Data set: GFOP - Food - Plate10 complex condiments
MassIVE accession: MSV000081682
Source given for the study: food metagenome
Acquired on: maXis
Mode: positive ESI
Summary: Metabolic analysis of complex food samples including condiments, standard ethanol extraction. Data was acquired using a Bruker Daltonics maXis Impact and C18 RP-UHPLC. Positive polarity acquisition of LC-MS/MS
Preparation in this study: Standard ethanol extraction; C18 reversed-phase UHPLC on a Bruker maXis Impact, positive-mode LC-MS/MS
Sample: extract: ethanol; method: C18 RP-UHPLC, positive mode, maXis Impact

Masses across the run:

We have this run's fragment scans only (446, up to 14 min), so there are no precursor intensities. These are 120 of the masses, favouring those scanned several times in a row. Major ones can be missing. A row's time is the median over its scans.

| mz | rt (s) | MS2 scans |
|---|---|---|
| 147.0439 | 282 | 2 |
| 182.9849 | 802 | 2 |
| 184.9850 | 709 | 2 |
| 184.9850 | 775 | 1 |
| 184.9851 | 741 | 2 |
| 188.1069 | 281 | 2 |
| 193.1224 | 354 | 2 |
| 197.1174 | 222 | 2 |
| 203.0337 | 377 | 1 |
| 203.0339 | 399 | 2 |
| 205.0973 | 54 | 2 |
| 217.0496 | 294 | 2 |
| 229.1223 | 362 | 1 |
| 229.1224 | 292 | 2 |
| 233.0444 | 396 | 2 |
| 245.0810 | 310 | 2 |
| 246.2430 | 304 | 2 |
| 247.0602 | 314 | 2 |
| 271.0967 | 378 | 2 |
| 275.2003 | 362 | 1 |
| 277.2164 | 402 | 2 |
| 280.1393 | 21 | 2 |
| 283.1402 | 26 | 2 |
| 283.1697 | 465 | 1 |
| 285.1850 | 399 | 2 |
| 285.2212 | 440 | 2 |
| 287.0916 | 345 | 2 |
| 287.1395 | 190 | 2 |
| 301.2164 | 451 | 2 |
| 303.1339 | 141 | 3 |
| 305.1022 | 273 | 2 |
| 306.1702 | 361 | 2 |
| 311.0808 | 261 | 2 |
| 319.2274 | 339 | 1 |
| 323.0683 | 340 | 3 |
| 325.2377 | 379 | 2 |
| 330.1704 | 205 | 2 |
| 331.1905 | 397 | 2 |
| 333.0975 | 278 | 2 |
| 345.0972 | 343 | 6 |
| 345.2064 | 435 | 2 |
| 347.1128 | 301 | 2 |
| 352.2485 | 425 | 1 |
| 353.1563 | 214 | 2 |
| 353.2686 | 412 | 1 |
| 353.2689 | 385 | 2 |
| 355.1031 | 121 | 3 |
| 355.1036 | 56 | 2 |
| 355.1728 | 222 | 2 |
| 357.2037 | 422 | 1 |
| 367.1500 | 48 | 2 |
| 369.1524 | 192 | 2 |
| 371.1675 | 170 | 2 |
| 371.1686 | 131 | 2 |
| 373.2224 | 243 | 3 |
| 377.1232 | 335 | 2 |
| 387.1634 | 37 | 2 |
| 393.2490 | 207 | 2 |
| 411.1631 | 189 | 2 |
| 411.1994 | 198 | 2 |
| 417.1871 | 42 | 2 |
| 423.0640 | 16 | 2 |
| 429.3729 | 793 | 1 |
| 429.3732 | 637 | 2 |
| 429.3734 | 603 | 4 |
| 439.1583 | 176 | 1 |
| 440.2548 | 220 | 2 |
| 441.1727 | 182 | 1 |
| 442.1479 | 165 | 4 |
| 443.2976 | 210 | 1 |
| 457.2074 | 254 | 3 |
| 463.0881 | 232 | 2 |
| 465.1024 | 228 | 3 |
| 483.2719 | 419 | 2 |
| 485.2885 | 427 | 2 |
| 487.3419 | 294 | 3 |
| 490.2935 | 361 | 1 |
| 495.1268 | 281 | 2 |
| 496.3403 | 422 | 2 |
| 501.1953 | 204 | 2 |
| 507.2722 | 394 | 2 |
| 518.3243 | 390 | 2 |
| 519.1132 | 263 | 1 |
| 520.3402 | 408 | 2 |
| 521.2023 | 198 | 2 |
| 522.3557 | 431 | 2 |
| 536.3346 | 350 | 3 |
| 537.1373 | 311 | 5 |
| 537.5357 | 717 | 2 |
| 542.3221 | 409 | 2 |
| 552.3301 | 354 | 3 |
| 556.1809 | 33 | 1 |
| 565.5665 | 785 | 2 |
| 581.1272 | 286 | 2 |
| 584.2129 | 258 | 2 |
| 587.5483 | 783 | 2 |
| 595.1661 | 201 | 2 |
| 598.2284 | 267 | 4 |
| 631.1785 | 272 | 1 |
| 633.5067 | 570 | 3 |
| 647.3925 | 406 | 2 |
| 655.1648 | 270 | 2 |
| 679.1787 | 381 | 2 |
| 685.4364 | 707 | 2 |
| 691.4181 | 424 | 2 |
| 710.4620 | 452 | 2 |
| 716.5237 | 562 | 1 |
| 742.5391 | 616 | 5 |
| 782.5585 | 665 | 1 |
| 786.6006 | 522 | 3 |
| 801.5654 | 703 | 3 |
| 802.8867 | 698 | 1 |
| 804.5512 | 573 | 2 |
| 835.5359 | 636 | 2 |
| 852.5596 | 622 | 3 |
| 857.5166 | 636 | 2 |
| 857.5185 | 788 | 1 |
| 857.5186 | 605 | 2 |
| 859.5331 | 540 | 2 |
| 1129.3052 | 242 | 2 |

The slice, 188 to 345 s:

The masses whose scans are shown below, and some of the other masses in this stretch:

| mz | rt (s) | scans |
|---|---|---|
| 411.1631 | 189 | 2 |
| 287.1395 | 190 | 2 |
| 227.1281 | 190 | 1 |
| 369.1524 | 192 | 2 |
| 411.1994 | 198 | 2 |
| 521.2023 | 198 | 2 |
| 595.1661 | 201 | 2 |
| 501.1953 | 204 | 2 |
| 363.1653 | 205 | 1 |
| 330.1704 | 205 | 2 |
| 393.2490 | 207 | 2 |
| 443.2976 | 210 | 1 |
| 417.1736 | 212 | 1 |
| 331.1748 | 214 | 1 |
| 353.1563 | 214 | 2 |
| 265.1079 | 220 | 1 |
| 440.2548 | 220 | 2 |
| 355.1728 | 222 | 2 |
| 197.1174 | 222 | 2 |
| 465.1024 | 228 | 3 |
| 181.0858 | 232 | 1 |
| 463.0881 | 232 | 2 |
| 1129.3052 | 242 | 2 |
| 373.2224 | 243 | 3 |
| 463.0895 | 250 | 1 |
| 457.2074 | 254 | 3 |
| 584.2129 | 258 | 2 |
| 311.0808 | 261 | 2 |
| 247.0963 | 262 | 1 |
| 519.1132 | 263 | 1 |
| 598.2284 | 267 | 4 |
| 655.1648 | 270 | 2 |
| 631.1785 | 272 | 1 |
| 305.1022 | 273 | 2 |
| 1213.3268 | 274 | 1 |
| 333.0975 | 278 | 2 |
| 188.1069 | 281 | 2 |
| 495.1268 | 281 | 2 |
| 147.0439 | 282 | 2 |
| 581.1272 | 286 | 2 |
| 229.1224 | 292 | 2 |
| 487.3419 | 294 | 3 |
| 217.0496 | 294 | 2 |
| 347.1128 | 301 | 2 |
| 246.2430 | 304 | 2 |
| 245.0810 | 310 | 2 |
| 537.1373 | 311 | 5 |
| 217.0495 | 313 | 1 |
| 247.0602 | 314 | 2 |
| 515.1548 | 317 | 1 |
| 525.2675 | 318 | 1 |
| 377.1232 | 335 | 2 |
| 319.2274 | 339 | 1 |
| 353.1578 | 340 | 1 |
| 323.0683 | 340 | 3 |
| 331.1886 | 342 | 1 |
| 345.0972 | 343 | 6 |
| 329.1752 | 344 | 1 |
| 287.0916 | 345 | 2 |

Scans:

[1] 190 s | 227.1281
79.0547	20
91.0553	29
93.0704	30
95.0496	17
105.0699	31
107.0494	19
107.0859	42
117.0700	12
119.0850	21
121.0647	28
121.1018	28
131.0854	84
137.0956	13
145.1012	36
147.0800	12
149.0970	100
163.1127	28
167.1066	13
Level 2: 12-hydroxyjasmonic acid | C12H18O4 | [M+H]+ | O=C(O)CC1CCC(=O)C1CC=CCCO. Belongs to Fatty Acyls.
Peak formulas, by exact mass: 79.0547 C6H7+ (C6H12O4 lost); 91.0553 C7H7+ (C5H12O4 lost); 93.0704 C7H9+ (C5H10O4 lost); 95.0496 C6H7O+ (C6H12O3 lost); 105.0699 C8H9+ (C4H10O4 lost); 107.0494 C7H7O+ (C5H12O3 lost); 107.0859 C8H11+ (C4H8O4 lost); 117.0700 C9H9+; 119.0850 C9H11+ (C3H8O4 lost); 121.0647 C8H9O+ (C4H10O3 lost); 121.1018 C9H13+ (C3H6O4 lost); 131.0854 C10H11+; 137.0956 C9H13O+ (C3H6O3 lost); 145.1012 C11H13+; 147.0800 C10H11O+; 149.0970 C10H13O+ (C2H6O3 lost); 163.1127 C11H15O+ (CH2O2 + H2O lost); 167.1066 C10H15O2+ from *C1CCC(=O)C1CC=CCCO

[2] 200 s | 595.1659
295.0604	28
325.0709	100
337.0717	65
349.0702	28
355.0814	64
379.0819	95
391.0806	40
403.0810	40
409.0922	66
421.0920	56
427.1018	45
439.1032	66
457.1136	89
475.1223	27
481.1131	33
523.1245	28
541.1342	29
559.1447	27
[M+H]+, C27H30O15, c1(O)c(C2OC(CO)C(O)C(O)C2O)c(O)c2c(=O)cc(-c3ccc(O)cc3)oc2c1C1OC(CO)C(O)C(O)C1O, Vicenin 2 [level 2] Alternative with the same formula: 5,7-dihydroxy-3-(4-hydroxyphenyl)-6,8-bis[3,4,5-trihydroxy-6-(hydroxymethyl)oxan-2-yl]chromen-4-one (O=c1c(-c2ccc(O)cc2)coc2c(C3OC(CO)C(O)C(O)C3O)c(O)c(C3OC(CO)C(O)C(O)C3O)c(O)c12).
Peak formulas, by exact mass: 295.0604 C17H11O5+; 325.0709 C18H13O6+; 337.0717 C19H13O6+; 355.0814 C19H15O7+; 427.1018 C22H19O9+ (C5H12O6 lost); 457.1136 C23H21O10+ (C4H10O5 lost); 475.1223 C23H23O11+ (C4H8O4 lost); 481.1131 C25H21O10+; 523.1245 C27H23O11+; 541.1342 C27H25O12+ (3 H2O lost); 559.1447 C27H27O13+ (2 H2O lost)

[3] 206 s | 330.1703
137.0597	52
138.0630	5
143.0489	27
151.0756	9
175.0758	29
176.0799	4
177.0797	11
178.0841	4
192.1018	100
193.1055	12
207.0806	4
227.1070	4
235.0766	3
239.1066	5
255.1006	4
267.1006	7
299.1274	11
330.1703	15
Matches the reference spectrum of Reticuline. Formula C19H23NO4, ion [M+H]+, structure COc1ccc(CC2c3cc(O)c(OC)cc3CCN2C)cc1O. Stereochemistry is not determined. (Isoquinolines and derivatives).
Peak formulas, by exact mass: 137.0597 C8H9O2+ from *Cc1ccc(OC)c(O)c1; 143.0489 C10H7O+ (C9H17NO3 lost); 151.0756 C9H11O2+ (C10H13NO2 lost); 175.0758 C11H11O2+ (C8H13NO2 lost); 192.1018 C11H14NO2+ from *C1c2cc(O)c(OC)cc2CCN1C; 227.1070 C15H15O2+ (C4H9NO2 lost); 239.1066 C16H15O2+ (C3H9NO2 lost); 255.1006 C16H15O3+ (C3H9NO lost); 267.1006 C17H15O3+; 299.1274 C18H19O4+ (CH5N lost); 330.1703 precursor

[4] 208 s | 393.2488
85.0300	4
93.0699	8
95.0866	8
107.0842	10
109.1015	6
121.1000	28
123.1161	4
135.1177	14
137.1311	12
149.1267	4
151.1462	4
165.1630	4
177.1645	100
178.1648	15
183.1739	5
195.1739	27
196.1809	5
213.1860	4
C19H36O8, [M+H]+, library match (level 2). SMILES CC(O)CCC1C(COC2OC(CO)C(O)C(O)C2O)CC(O)CC1(C)C A positional isomer or stereoisomer could give the same spectrum.
Peak formulas, by exact mass: 93.0699 C7H9+; 109.1015 C8H13+; 123.1161 C9H15+; 135.1177 C10H15+; 165.1630 C12H21+; 177.1645 C13H21+; 183.1739 C12H23O+; 195.1739 C13H23O+ (C6H14O7 lost)

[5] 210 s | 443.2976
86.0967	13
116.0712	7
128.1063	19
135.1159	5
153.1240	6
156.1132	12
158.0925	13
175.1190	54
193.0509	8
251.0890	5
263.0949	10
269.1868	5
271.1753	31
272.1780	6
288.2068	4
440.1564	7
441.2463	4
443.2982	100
Likely formula C20H38N6O5 ([M+H]+, ion C20H39N6O5+). (p = 0.97). Class: Polypeptides.
Possible structures for C20H38N6O5 [M+H]+ (probability): 19% Leupeptin acid, CC(=O)NC(CC(C)C)C(=O)NC(CC(C)C)C(=O)NC(CCCN=C(N)N)C(=O)O; 7% CCC(C)C(NC(C)=O)C(=O)NC(CC(C)C)C(=O)NC(CCCN=C(N)N)C(=O)O (in silico); 74% not listed
Peak formulas, by exact mass: 86.0967 C5H12N+; 116.0712 C5H10NO2+; 128.1063 C7H14NO+; 135.1159 C10H15+; 156.1132 C7H14N3O+; 158.0925 C6H12N3O2+; 175.1190 C6H15N4O2+; 269.1868 C14H25N2O3+ (C6H14N4O2 lost); 288.2068 C17H26N3O+; 443.2982 precursor

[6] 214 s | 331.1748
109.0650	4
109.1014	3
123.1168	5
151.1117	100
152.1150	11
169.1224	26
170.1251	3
Likely formula C16H26O7 ([M+H]+, ion C16H27O7+). (p = 0.92).
Possible structures for C16H26O7 [M+H]+ (probability): 10% Schizonepetoside D, C=C(COC1OC(CO)C(O)C(O)C1O)C1CCC(C)CC1=O; 5% Picrocrocin, CC1=C(C=O)C(C)(C)CC(OC2OC(CO)C(O)C(O)C2O)C1; 85% not listed
Peak formulas, by exact mass: 123.1168 C9H15+; 151.1117 C10H15O+ (C6H12O6 lost); 169.1224 C10H17O2+ (C6H10O5 lost)

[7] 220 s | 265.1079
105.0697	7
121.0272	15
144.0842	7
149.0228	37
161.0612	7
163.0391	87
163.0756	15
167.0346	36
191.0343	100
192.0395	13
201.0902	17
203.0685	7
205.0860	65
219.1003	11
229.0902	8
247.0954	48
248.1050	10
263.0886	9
Likely formula C14H16O5 ([M+H]+, ion C14H17O5+). (p = 0.96).
Peak formulas, by exact mass: 105.0697 C8H9+ (C6H8O5 lost); 149.0228 C8H5O3+ (C6H12O2 lost); 163.0391 C9H7O3+ (C5H10O2 lost); 163.0756 C10H11O2+ (C4H6O3 lost); 167.0346 C8H7O4+ (C6H10O lost); 191.0343 C10H7O4+ (C4H10O lost); 201.0902 C13H13O2+ (CH2O2 + H2O lost); 205.0860 C12H13O3+ (C2H4O2 lost)

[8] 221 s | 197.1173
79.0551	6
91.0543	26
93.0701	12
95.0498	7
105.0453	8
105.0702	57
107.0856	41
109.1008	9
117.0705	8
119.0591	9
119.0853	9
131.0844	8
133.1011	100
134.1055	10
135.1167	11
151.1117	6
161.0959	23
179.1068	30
Putatively Loliolide (C11H16O3, [M+H]+): CC1(C)CC(O)CC2(C)OC(=O)C=C12.
Peak formulas, by exact mass: 79.0551 C6H7+ (C5H10O3 lost); 91.0543 C7H7+ (C4H10O3 lost); 93.0701 C7H9+ (C4H8O3 lost); 95.0498 C6H7O+ (C5H10O2 lost); 105.0702 C8H9+ (C3H8O3 lost); 107.0856 C8H11+ (C3H6O3 lost); 109.1008 C8H13+ (C3H4O3 lost); 117.0705 C9H9+; 119.0853 C9H11+ (C2H6O3 lost); 133.1011 C10H13+ (CH2O2 + H2O lost); 135.1167 C10H15+ (CH2O3 lost); 151.1117 C10H15O+ (CH2O2 lost); 161.0959 C11H13O+ (2 H2O lost); 179.1068 C11H15O2+ (H2O lost)

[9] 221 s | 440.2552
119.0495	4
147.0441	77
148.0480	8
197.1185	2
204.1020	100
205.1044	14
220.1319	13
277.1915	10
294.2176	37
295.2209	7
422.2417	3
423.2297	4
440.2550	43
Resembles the [M+H]+ spectrum of Dicoumaroyl Spermidine (O=C(C=Cc1ccc(O)cc1)NCCCCNCCCNC(=O)C=Cc1ccc(O)cc1, m/z 438.2387); the precursor differs by +H2. Likely C25H33N3O4, observed as [M+H]+. Likely change: two more hydrogens (a reduced form). The scaffold is a hypothesis.
Peak formulas, by exact mass: 119.0495 C8H7O+; 147.0441 C9H7O2+; 204.1020 C12H14NO2+; 277.1915 C16H25N2O2+ (C9H9NO2 lost); 294.2176 C16H28N3O2+ (C9H6O2 lost); 423.2297 C25H31N2O4+ (NH3 lost); 440.2550 precursor

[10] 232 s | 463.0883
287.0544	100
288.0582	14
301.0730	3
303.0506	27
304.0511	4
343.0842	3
The ion is C21H19O12+. (p = 0.99).
Possible structures (probability): 10% O=C(O)C1OC(Oc2cc3c(O)cc(O)cc3[o+]c2-c2ccc(O)c(O)c2)C(O)C(O)C1O as [M]+; 5% O=C(O)C1OC(Oc2cc(O)c3cc(O)c(-c4ccc(O)c(O)c4)[o+]c3c2)C(O)C(O)C1O as [M]+; 4% Luteolin 7-glucuronide, O=C(O)C1OC(Oc2cc(O)c3c(=O)cc(-c4ccc(O)c(O)c4)oc3c2)C(O)C(O)C1O as [M+H]+; 81% not listed
Peak formulas, by exact mass: 287.0544 C15H11O6+ (C6H8O6 lost); 303.0506 C15H11O7+ (C6H8O5 lost)

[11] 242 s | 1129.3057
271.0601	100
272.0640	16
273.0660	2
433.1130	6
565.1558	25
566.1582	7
The ion is C52H57O28+. (p = 0.99).
Possible structures for C26H28O14 [2M+H]+ (probability): 17% Apiin, O=c1cc(-c2ccc(O)cc2)oc2cc(OC3OC(CO)C(O)C(O)C3OC3OCC(O)(CO)C3O)cc(O)c12; 83% not listed
Peak formulas, by exact mass: 271.0601 C15H11O5+; 433.1130 C21H21O10+

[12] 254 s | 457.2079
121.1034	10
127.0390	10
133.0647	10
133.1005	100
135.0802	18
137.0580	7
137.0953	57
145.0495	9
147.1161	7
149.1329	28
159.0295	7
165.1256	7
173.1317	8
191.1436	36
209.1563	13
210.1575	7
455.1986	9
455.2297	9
Likely formula C22H32O10 ([M+H]+, ion C22H33O10+). (p = 0.94). Class: Fatty Acyls.
Possible structures for C22H32O10 [M+H]+ (probability): 19% CC1=CC(=O)CC(C)(C)C1C=CC(C)OC1OC(COC(=O)CC(=O)O)C(O)C(O)C1O (in silico); 81% not listed
Peak formulas, by exact mass: 127.0390 C6H7O3+; 133.0647 C9H9O+; 133.1005 C10H13+; 135.0802 C9H11O+; 137.0953 C9H13O+; 145.0495 C6H9O4+; 147.1161 C11H15+; 149.1329 C11H17+; 159.0295 C6H7O5+; 173.1317 C13H17+; 191.1436 C13H19O+

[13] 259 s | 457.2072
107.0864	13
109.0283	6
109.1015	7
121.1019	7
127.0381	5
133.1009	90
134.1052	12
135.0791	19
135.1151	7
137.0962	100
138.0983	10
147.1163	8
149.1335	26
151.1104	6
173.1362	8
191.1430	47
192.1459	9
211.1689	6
Likely formula C22H32O10 ([M+H]+, ion C22H33O10+). (p = 0.94). Class: Fatty Acyls.
Possible structures for C22H32O10 [M+H]+ (probability): 19% CC1=CC(=O)CC(C)(C)C1C=CC(C)OC1OC(COC(=O)CC(=O)O)C(O)C(O)C1O (in silico); 81% not listed
Peak formulas, by exact mass: 107.0864 C8H11+; 109.0283 C6H5O2+; 109.1015 C8H13+; 121.1019 C9H13+; 127.0381 C6H7O3+; 133.1009 C10H13+; 137.0962 C9H13O+; 147.1163 C11H15+; 191.1430 C13H19O+; 211.1689 C13H23O2+

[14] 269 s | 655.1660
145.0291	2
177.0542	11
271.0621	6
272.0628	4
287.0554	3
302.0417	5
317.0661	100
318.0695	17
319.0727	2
The ion is C32H31O15+. (p = 1.00). Class: Flavonoids.
Peak formulas, by exact mass: 177.0542 C10H9O3+; 317.0661 C16H13O7+

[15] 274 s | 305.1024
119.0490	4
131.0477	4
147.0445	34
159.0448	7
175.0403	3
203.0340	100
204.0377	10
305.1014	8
Level 2: Oxypeucedanin | C16H16O6 | [M+H]+ | c1(=O)ccc2c(OCC(O)C(C)(C)O)c3ccoc3cc2o1. (Coumarins and derivatives).
Peak formulas, by exact mass: 119.0490 C8H7O+ (C8H10O5 lost); 147.0445 C9H7O2+ (C7H10O4 lost); 159.0448 C10H7O2+ (C6H10O4 lost); 203.0340 C11H7O4+ from *Oc1c2ccoc2cc2oc(=O)ccc12; 305.1014 precursor

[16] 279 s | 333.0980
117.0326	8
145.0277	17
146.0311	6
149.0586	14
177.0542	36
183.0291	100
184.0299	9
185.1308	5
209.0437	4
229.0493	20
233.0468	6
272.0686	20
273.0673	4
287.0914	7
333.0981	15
Likely formula C17H16O7 ([M+H]+, ion C17H17O7+). (p = 0.96).
Peak formulas, by exact mass: 117.0326 C8H5O+; 145.0277 C9H5O2+ (C8H12O5 lost); 177.0542 C10H9O3+ (C7H8O4 lost); 183.0291 C8H7O5+ (C9H10O2 lost); 229.0493 C13H9O4+ (C4H8O3 lost); 272.0686 C15H12O5+•; 287.0914 C16H15O5+ (CH2O2 lost); 333.0981 precursor

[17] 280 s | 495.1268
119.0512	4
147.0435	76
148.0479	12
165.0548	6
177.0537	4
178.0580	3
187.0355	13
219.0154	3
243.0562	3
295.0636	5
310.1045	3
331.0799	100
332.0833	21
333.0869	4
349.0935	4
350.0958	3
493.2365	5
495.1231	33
Likely formula C24H24O10 ([M+Na]+, ion C24H24NaO10+). (p = 0.98). Class: Cinnamic acids and derivatives.
Possible structures for C24H24O10 [M+Na]+ (probability): 9% O=C(C=Cc1ccc(O)cc1)OC1OC(CO)C(O)C(OC(=O)C=Cc2ccc(O)cc2)C1O (in silico); 8% O=C(C=Cc1ccc(O)cc1)OC1OC(CO)C(O)C(O)C1OC(=O)C=Cc1ccc(O)cc1 (in silico); 8% O=C(C=Cc1ccc(O)cc1)OCC1OC(OC(=O)C=Cc2ccc(O)cc2)C(O)C(O)C1O; 8% O=C(C=Cc1ccc(O)cc1)OC1OC(CO)C(OC(=O)C=Cc2ccc(O)cc2)C(O)C1O; 4% O=CC(OC(=O)C=Cc1ccc(O)cc1)C(OC(=O)C=Cc1ccc(O)cc1)C(O)C(O)CO; 63% not listed
Peak formulas, by exact mass: 147.0435 C9H7O2+; 165.0548 C9H9O3+; 295.0636 C8H16NaO10+; 495.1231 precursor

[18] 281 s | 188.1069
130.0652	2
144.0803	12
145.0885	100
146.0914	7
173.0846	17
Likely formula C12H13NO ([M+H]+, ion C12H14NO+). (p = 0.96).
Peak formulas, by exact mass: 144.0803 C10H10N+ (C2H4O lost); 145.0885 C10H11N+•

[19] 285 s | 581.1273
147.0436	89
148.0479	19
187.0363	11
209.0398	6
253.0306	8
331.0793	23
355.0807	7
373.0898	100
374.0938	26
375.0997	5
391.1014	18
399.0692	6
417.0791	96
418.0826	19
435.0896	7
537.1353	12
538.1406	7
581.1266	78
Likely formula C27H26O13 ([M+Na]+, ion C27H26NaO13+). (p = 0.99).
Possible structures for C27H26O13 [M+Na]+ (probability): 9% O=C(O)CC(=O)OCC1OC(OC(=O)C=Cc2ccc(O)cc2)C(O)C(OC(=O)C=Cc2ccc(O)cc2)C1O (in silico); 6% O=C(O)CC(=O)OCC1OC(OC(=O)C=Cc2ccc(O)cc2)C(OC(=O)C=Cc2ccc(O)cc2)C(O)C1O (in silico); 3% O=C(O)CC(=O)OCC1OC(OC(=O)C=Cc2ccc(O)cc2)C(O)C(O)C1OC(=O)C=Cc1ccc(O)cc1 (in silico); 82% not listed
Peak formulas, by exact mass: 147.0436 C9H7O2+; 187.0363 C9H8NaO3+; 331.0793 C15H16NaO7+; 355.0807 C19H15O7+; 373.0898 C17H18NaO8+; 399.0692 C18H16NaO9+ (C9H10O4 lost); 417.0791 C18H18NaO10+ (C9H8O3 lost); 435.0896 C18H20NaO11+ (C9H6O2 lost); 537.1353 C26H26NaO11+ (CO2 lost); 581.1266 precursor

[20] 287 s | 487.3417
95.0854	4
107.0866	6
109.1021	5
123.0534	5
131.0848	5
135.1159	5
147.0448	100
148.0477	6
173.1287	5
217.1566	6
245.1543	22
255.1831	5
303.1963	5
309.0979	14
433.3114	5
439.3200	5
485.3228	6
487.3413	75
The ion is C30H47O5+. (p = 0.94).
Peak formulas, by exact mass: 95.0854 C7H11+; 109.1021 C8H13+; 131.0848 C10H11+; 147.0448 C9H7O2+; 245.1543 C16H21O2+; 303.1963 C19H27O3+ (C11H20O2 lost); 433.3114 C30H41O2+ (3 H2O lost); 439.3200 C29H43O3+ (CH4O2 lost); 487.3413 precursor

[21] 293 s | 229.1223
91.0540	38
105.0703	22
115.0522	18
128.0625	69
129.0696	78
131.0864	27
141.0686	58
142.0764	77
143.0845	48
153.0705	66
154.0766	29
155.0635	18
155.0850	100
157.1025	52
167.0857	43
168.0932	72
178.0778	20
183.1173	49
The ion is C15H17O2+. (p = 1.00). Class: Prenol lipids.
Peak formulas, by exact mass: 91.0540 C7H7+ (C8H10O2 lost); 105.0703 C8H9+ (C7H8O2 lost); 128.0625 C10H8+•; 129.0696 C10H9+ (C5H8O2 lost); 131.0864 C10H11+ (C5H6O2 lost); 153.0705 C12H9+ (C3H8O2 lost); 155.0850 C12H11+ (C3H6O2 lost); 167.0857 C13H11+ (C2H6O2 lost); 168.0932 C13H12+•; 178.0778 C14H10+•; 183.1173 C14H15+ (CH2O2 lost)

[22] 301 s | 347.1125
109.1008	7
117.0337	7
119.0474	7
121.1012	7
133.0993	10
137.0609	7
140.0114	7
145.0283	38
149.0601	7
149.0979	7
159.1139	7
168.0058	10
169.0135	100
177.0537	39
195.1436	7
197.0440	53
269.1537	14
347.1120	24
Likely formula C18H18O7 ([M+H]+, ion C18H19O7+). (p = 0.95). Class: Flavonoids.
Peak formulas, by exact mass: 109.1008 C8H13+; 117.0337 C8H5O+; 121.1012 C9H13+; 145.0283 C9H5O2+; 149.0601 C9H9O2+ (C9H10O5 lost); 168.0058 C7H4O5+•; 169.0135 C7H5O5+ (C11H14O2 lost); 197.0440 C9H9O5+ (C9H10O2 lost); 347.1120 precursor

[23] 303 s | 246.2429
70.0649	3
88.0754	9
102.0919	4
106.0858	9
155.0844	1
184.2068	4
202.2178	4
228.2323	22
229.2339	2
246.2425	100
The ion is C14H32NO2+. (p = 1.00). Class: Fatty Acyls.
Peak formulas, by exact mass: 184.2068 C12H26N+ (C2H6O2 lost); 228.2323 C14H30NO+ (H2O lost); 246.2425 precursor

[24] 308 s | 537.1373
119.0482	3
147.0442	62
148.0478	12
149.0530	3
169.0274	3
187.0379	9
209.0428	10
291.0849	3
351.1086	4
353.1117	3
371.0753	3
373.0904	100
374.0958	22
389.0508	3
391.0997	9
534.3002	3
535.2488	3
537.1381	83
Level 3: related to the [M+Na]+ ion of 2-({6-O-[(2E)-3-(4-Hydroxyphenyl)-2-propenoyl]-beta-D-glucopyranosyl}oxy)-3-phenylacrylic acid, O=C(C=Cc1ccc(O)cc1)OCC1OC(OC(=Cc2ccccc2)C(=O)O)C(O)C(O)C1O, with +C2H2O (+42.0106 Da). So [M+Na]+ of C26H26O11. The formula is firmer than the structure.
Peak formulas, by exact mass: 119.0482 C8H7O+; 147.0442 C9H7O2+; 209.0428 C8H10NaO5+; 291.0849 C13H16NaO6+; 391.0997 C17H20NaO9+ (C9H6O2 lost); 537.1381 precursor

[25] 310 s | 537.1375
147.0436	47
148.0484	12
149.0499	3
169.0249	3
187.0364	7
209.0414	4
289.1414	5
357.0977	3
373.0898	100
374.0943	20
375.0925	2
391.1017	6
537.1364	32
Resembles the [M+Na]+ spectrum of 2-({6-O-[(2E)-3-(4-Hydroxyphenyl)-2-propenoyl]-beta-D-glucopyranosyl}oxy)-3-phenylacrylic acid (O=C(C=Cc1ccc(O)cc1)OCC1OC(OC(=Cc2ccccc2)C(=O)O)C(O)C(O)C1O, m/z 495.1262); the precursor differs by +C2H2O. Formula C26H26O11, [M+Na]+. Treat the relationship as a lead only.
Peak formulas, by exact mass: 147.0436 C9H7O2+; 187.0364 C9H8NaO3+; 357.0977 C19H17O7+ (C7H9NaO4 lost); 373.0898 C17H18NaO8+ (C9H8O3 lost); 537.1364 precursor

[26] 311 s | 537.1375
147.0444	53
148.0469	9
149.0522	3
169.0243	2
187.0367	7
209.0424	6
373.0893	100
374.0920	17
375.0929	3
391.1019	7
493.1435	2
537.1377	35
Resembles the [M+Na]+ spectrum of 2-({6-O-[(2E)-3-(4-Hydroxyphenyl)-2-propenoyl]-beta-D-glucopyranosyl}oxy)-3-phenylacrylic acid (O=C(C=Cc1ccc(O)cc1)OCC1OC(OC(=Cc2ccccc2)C(=O)O)C(O)C(O)C1O, m/z 495.1262); the precursor differs by +C2H2O. Formula C26H26O11, [M+Na]+. The link is tentative.
Peak formulas, by exact mass: 147.0444 C9H7O2+; 187.0367 C9H8NaO3+; 373.0893 C17H18NaO8+ (C9H8O3 lost); 391.1019 C19H19O9+ (C7H7NaO2 lost); 537.1377 precursor

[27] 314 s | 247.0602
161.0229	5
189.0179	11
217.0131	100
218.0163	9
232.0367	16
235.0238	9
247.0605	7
Level 2: Isopimpinellin | C13H10O5 | [M+H]+ | COc1c2ccoc2c(OC)c2oc(=O)ccc12. (Phenylpropanoids and polyketides > Coumarins and derivatives).
Peak formulas, by exact mass: 161.0229 C9H5O3+ (C4H6O2 lost); 232.0367 C12H8O5+•; 247.0605 precursor

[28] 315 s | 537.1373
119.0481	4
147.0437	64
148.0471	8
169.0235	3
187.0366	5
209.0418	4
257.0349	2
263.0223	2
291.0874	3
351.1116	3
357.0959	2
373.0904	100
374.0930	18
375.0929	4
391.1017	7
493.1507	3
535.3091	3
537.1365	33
Level 3: related to the [M+Na]+ ion of 2-({6-O-[(2E)-3-(4-Hydroxyphenyl)-2-propenoyl]-beta-D-glucopyranosyl}oxy)-3-phenylacrylic acid, O=C(C=Cc1ccc(O)cc1)OCC1OC(OC(=Cc2ccccc2)C(=O)O)C(O)C(O)C1O, with +C2H2O (+42.0106 Da). Formula C26H26O11, [M+Na]+. The link is tentative.
Peak formulas, by exact mass: 147.0437 C9H7O2+; 187.0366 C9H8NaO3+; 391.1017 C19H19O9+ (C7H7NaO2 lost); 537.1365 precursor

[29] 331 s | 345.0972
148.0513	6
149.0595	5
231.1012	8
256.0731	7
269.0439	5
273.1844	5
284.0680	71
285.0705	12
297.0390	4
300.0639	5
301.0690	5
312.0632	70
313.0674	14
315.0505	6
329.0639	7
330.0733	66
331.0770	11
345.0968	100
Likely formula C18H16O7 ([M+H]+, ion C18H17O7+). (p = 1.00).
Possible structures for C18H16O7 [M+H]+ (probability): 50% Cirsilineol, COc1cc(-c2cc(=O)c3c(O)c(OC)c(OC)cc3o2)ccc1O; 31% Eupatorin, COc1ccc(-c2cc(=O)c3c(O)c(OC)c(OC)cc3o2)cc1O; 19% not listed
Peak formulas, by exact mass: 149.0595 C9H9O2+ (C9H8O5 lost); 231.1012 C14H15O3+ (C4H2O4 lost); 269.0439 C15H9O5+ (C3H8O2 lost); 284.0680 C16H12O5+•; 297.0390 C16H9O6+; 312.0632 C17H12O6+•; 315.0505 C16H11O7+ (C2H6 lost); 330.0733 C17H14O7+•; 345.0968 precursor

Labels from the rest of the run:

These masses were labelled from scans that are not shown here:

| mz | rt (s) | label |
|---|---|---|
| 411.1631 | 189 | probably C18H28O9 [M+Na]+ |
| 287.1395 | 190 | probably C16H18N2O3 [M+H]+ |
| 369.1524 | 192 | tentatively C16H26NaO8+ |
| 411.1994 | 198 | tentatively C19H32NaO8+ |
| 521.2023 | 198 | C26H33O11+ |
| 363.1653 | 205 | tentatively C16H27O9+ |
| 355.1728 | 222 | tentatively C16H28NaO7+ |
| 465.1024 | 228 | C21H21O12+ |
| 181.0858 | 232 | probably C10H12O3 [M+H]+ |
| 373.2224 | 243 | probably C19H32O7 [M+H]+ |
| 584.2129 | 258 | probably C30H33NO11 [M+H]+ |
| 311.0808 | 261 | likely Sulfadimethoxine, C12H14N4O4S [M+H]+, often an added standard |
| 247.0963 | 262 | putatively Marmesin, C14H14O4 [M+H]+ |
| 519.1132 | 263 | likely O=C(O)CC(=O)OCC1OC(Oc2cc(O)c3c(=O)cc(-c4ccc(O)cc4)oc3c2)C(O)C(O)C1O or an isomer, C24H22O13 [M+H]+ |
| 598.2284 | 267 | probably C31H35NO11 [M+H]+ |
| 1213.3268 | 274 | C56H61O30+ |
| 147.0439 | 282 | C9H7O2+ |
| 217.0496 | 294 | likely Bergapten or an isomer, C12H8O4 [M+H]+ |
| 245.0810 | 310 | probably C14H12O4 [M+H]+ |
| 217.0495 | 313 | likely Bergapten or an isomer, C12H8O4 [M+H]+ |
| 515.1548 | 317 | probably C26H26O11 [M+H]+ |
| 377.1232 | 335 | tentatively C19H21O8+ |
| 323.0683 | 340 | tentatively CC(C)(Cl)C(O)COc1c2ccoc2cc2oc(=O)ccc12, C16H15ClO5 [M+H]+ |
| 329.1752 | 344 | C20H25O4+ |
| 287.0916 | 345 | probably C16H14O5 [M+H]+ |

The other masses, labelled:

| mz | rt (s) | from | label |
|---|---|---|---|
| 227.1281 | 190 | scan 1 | putatively 12-hydroxyjasmonic acid, C12H18O4 [M+H]+ |
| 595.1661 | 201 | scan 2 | putatively Vicenin 2 or an isomer, C27H30O15 [M+H]+ |
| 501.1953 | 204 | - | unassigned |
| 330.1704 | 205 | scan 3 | putatively Reticuline, C19H23NO4 [M+H]+ |
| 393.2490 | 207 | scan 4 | putatively CC(O)CCC1C(COC2OC(CO)C(O)C(O)C2O)CC(O)CC1(C)C or an isomer, C19H36O8 [M+H]+ |
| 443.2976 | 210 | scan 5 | probably C20H38N6O5 [M+H]+ |
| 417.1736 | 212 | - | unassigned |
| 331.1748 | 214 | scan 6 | probably C16H26O7 [M+H]+ |
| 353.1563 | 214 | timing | probably [M+Na]+ of the molecule that gives 331.1748 (C16H26O7) |
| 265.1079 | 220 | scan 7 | probably C14H16O5 [M+H]+ |
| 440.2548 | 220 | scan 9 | probably C25H33N3O4 [M+H]+ |
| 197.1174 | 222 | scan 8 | putatively Loliolide, C11H16O3 [M+H]+ |
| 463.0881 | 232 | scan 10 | C21H19O12+ |
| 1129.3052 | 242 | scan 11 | C52H57O28+ |
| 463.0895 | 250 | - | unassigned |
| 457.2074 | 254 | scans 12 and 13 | probably C22H32O10 [M+H]+ |
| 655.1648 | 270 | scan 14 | C32H31O15+ |
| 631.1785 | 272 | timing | probably [2M+Na]+ of the molecule that gives 305.1022 (putatively Oxypeucedanin) |
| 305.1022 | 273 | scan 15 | putatively Oxypeucedanin, C16H16O6 [M+H]+ |
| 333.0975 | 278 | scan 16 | probably C17H16O7 [M+H]+ |
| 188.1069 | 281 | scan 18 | probably C12H13NO [M+H]+ |
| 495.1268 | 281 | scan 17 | probably C24H24O10 [M+Na]+ |
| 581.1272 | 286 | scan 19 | probably C27H26O13 [M+Na]+ |
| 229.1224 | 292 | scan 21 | C15H17O2+ |
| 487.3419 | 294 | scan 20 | C30H47O5+ |
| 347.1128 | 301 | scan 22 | probably C18H18O7 [M+H]+ |
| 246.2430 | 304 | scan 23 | C14H32NO2+ |
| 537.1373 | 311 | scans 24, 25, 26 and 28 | probably C26H26O11 [M+Na]+ |
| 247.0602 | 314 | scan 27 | putatively Isopimpinellin, C13H10O5 [M+H]+ |
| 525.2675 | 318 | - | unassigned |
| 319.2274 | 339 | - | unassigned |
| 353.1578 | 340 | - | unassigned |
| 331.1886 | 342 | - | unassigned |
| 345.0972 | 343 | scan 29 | probably C18H16O7 [M+H]+ |

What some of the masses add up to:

- At 214 s, 2 masses probably come from one molecule, C16H26O7: 331.1748 [M+H]+ and 353.1563 [M+Na]+.
- At 273 s, 2 masses probably come from one molecule, putatively Oxypeucedanin (C16H16O6): 305.1022 [M+H]+ and 631.1785 [2M+Na]+.